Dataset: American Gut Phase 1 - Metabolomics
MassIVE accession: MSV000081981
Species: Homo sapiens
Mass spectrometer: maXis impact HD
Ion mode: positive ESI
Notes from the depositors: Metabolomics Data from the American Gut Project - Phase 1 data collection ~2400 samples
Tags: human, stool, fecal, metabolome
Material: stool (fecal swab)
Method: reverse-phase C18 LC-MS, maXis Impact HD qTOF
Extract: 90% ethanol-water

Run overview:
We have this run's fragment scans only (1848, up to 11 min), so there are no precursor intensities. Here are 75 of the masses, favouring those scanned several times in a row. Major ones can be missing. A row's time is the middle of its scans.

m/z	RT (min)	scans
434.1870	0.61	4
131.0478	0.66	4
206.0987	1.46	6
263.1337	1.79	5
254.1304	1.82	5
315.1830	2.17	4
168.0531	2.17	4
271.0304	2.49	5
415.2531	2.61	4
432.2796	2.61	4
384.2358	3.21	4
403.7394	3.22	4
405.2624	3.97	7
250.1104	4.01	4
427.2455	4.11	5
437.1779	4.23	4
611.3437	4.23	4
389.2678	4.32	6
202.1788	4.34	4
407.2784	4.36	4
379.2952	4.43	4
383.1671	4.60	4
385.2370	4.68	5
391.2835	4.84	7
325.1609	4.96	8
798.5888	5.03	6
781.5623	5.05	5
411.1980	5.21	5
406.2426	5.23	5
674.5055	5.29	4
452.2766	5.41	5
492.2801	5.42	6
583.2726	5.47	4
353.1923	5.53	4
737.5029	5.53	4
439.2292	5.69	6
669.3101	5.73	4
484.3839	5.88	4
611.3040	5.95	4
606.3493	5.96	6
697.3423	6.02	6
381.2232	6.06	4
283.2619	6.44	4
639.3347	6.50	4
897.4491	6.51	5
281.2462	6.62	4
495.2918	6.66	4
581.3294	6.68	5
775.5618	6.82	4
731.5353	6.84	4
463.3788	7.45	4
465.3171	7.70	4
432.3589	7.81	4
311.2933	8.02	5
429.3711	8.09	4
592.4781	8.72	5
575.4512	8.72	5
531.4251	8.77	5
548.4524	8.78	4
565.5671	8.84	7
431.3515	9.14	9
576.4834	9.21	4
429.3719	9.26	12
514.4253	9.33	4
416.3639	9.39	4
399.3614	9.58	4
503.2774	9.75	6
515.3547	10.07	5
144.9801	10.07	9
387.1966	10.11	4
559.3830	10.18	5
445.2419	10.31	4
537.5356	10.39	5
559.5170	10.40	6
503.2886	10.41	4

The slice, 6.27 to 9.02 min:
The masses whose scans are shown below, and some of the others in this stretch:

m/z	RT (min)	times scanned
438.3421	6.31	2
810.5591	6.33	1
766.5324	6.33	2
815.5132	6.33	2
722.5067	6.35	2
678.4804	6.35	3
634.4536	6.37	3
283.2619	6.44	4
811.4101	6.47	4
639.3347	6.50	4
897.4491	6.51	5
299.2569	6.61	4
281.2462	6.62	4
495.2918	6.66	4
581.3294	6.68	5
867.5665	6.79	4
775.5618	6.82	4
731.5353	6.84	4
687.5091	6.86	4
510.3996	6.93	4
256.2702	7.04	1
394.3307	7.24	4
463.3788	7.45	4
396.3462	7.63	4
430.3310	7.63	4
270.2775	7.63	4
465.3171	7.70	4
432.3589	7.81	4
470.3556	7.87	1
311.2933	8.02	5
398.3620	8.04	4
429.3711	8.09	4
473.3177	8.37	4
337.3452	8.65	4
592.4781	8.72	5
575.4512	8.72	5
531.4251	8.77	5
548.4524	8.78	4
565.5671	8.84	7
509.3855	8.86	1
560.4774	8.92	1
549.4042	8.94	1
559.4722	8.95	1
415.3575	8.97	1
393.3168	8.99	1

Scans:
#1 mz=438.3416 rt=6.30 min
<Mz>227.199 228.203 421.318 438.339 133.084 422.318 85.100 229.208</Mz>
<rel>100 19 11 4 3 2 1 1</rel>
[M+NH4]+ of C22H44O7; probably CCCCCCCCCCCC(=O)OCCOCCOCCOCCOCCO or a near isomer. Estimated probability 0.75. Class: Fatty Acyls.

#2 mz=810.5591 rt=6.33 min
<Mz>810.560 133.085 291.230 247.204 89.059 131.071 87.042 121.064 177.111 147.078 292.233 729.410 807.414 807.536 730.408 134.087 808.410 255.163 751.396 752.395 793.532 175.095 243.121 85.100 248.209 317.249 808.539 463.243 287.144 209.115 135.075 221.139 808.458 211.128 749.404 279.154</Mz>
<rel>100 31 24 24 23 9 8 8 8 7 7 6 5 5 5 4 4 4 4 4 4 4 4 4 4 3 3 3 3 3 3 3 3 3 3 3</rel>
Low-mass fragments fit 89.059 C4H9O2+, 85.100 C6H13+. No confident formula. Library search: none.

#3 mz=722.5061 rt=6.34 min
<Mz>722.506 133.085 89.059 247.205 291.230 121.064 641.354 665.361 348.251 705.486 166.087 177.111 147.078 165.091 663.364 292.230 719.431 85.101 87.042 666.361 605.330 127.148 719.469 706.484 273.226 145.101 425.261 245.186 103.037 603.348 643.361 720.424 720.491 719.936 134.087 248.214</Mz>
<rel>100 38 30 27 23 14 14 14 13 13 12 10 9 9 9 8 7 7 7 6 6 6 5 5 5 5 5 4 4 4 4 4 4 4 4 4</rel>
Low-mass fragments fit 127.148 C9H19+, 103.037 C4H7O3+, 89.059 C4H9O2+, 85.101 C6H13+. No confident formula. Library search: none.

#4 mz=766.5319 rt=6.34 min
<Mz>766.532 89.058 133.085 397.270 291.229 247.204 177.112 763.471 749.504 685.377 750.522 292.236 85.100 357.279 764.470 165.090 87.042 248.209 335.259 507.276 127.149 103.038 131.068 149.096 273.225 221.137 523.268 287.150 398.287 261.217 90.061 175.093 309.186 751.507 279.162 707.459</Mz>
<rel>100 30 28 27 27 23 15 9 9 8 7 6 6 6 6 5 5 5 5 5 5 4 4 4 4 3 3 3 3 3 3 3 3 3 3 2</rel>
Low-mass fragments fit 165.090 C10H13O2+, 149.096 C10H13O+, 103.038 C4H7O3+, 89.058 C4H9O2+, 85.100 C6H13+. No confident formula. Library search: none.

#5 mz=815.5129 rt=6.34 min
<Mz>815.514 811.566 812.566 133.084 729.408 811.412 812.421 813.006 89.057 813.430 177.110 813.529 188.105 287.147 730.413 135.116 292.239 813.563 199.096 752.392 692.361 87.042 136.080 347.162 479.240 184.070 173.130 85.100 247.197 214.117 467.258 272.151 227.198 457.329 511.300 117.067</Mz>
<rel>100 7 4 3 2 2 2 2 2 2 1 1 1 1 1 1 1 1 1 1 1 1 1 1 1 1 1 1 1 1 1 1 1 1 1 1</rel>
Low-mass fragments fit 135.116 C10H15+, 85.100 C6H13+. No confident formula. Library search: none.

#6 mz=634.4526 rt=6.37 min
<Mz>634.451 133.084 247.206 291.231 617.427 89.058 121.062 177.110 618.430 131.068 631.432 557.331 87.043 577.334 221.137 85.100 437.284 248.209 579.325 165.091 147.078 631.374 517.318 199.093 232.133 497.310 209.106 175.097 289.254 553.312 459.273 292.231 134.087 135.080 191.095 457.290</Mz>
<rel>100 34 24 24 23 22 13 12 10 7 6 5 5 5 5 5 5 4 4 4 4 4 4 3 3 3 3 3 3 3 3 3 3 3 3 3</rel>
Tentatively Nonoxynol-9, CCCCCCCCCc1ccc(OCCOCCOCCOCCOCCOCCOCCOCCOCCO)cc1 (C33H60O10, [M+NH4]+).

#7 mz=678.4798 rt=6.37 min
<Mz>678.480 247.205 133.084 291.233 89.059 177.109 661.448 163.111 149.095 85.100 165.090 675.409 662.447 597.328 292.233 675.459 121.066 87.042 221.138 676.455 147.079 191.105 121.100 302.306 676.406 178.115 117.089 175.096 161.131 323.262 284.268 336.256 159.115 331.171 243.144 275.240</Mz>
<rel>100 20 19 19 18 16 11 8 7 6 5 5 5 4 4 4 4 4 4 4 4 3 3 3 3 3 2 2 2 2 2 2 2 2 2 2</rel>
Losses from the precursor: NH3 to 661.448. Low-mass fragments fit 163.111 C11H15O+, 149.095 C10H13O+, 121.100 C9H13+, 89.059 C4H9O2+, 85.100 C6H13+. No confident formula. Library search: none.

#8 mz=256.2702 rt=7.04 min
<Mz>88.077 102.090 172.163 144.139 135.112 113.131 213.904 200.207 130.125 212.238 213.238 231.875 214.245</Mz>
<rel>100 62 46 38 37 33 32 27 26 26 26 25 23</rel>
Losses from the precursor: C4H8 to 200.207. No confident formula. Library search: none.

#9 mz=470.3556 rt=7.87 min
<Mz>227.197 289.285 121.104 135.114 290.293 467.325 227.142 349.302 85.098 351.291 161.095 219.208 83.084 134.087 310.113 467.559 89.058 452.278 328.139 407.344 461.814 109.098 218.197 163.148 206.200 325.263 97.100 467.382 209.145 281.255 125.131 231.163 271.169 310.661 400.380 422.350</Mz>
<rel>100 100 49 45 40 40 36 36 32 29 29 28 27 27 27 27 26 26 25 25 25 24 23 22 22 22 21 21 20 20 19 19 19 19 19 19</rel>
Losses from the precursor: CH4S to 422.350. Low-mass fragments fit 125.131 C9H17+, 97.100 C7H13+. No confident formula. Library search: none.

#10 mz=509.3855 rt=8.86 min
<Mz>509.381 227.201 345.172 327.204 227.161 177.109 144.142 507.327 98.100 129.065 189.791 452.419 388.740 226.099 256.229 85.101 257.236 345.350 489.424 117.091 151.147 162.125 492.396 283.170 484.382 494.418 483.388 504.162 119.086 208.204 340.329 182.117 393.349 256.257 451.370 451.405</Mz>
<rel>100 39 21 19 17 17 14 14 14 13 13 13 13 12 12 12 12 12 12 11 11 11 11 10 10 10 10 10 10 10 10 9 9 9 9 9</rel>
Tentative composition C30H53O6+. A better scan would help confirm this.

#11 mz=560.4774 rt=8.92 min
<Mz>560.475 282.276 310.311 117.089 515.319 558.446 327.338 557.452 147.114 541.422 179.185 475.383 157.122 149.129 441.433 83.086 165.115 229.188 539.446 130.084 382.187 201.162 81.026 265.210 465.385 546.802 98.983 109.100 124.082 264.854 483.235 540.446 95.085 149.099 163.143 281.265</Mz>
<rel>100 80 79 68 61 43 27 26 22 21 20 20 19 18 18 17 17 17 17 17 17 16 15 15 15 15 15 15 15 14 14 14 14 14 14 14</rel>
Low-mass fragments fit 163.143 C7H19N2O2+, 157.122 C9H17O2+, 109.100 C8H13+, 95.085 C7H11+. No confident formula. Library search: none.

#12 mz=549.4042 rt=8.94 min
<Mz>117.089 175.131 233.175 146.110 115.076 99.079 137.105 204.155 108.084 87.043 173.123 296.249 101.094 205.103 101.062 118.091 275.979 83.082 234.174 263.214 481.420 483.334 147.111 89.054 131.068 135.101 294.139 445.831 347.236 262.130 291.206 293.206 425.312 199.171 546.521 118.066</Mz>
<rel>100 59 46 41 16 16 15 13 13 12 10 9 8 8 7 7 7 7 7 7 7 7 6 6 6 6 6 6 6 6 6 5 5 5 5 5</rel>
Tentative composition C35H53N2O3+. Estimated probability 0.59.

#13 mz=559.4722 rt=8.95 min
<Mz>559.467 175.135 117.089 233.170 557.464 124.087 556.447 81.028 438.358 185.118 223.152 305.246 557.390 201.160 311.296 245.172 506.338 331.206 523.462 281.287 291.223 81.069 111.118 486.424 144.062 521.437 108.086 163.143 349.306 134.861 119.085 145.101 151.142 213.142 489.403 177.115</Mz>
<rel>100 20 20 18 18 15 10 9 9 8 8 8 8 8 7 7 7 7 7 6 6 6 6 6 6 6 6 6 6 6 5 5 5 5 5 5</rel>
Assigned product ions: 349.306 C23H41O2+, 305.246 C20H33O2+, 245.172 C13H25O4+, 119.085 C9H11+, 117.089 C6H13O2+, 81.069 C6H9+. Tentative composition C36H63O4+.

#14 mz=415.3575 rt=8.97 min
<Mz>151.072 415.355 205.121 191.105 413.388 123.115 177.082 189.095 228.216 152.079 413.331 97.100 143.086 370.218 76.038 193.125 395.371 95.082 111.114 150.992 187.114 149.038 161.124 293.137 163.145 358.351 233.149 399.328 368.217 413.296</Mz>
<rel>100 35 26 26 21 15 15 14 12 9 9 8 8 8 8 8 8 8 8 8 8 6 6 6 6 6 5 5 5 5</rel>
Tentative composition C28H47O2+. A better scan would help confirm this.

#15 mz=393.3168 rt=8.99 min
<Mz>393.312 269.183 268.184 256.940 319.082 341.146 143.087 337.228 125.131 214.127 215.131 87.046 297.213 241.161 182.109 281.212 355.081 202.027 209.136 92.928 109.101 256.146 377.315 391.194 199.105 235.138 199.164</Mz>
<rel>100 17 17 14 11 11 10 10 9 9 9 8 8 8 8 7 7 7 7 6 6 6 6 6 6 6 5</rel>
Tentative composition C28H41O+. A better scan would help confirm this.

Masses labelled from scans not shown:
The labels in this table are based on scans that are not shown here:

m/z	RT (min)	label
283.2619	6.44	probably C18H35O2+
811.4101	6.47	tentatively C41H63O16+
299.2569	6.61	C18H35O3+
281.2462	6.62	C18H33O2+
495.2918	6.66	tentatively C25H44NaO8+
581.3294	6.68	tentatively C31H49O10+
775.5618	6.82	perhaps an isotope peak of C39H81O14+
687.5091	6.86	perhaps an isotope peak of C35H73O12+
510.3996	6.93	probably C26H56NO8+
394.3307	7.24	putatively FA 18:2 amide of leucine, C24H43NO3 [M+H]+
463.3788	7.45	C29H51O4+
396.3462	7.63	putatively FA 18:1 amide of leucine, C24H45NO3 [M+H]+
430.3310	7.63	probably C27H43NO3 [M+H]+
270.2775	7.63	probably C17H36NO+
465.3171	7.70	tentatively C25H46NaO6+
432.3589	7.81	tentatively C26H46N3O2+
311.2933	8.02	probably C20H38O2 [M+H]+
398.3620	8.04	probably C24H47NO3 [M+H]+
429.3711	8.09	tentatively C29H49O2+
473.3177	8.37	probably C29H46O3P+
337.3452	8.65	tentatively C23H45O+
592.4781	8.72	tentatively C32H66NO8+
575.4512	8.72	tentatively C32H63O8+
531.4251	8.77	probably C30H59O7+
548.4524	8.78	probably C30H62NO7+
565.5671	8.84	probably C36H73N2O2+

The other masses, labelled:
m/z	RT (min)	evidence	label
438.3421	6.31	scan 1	likely CCCCCCCCCCCC(=O)OCCOCCOCCOCCOCCO or an isomer, C22H44O7 [M+NH4]+, usually a lab contaminant
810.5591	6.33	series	likely a PEG-type polymer or detergent, one of a series 44.026 Da apart in neutral mass
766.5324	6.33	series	likely a PEG-type polymer or detergent, one of a series 44.026 Da apart in neutral mass
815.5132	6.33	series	likely a PEG-type polymer or detergent, one of a series 44.026 Da apart in neutral mass
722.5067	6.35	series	likely a PEG-type polymer or detergent, one of a series 44.026 Da apart in neutral mass
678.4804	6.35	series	likely a PEG-type polymer or detergent, one of a series 44.026 Da apart in neutral mass
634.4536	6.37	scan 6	tentatively Nonoxynol-9, C33H60O10 [M+NH4]+, usually a lab contaminant
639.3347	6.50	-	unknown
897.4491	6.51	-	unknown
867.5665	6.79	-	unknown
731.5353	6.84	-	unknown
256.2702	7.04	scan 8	unknown
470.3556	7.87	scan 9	unknown
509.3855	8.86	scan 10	tentatively C30H53O6+
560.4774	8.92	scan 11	unknown
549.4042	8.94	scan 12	tentatively C35H53N2O3+
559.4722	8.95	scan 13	tentatively C36H63O4+
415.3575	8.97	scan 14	tentatively C28H47O2+
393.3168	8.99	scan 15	tentatively C28H41O+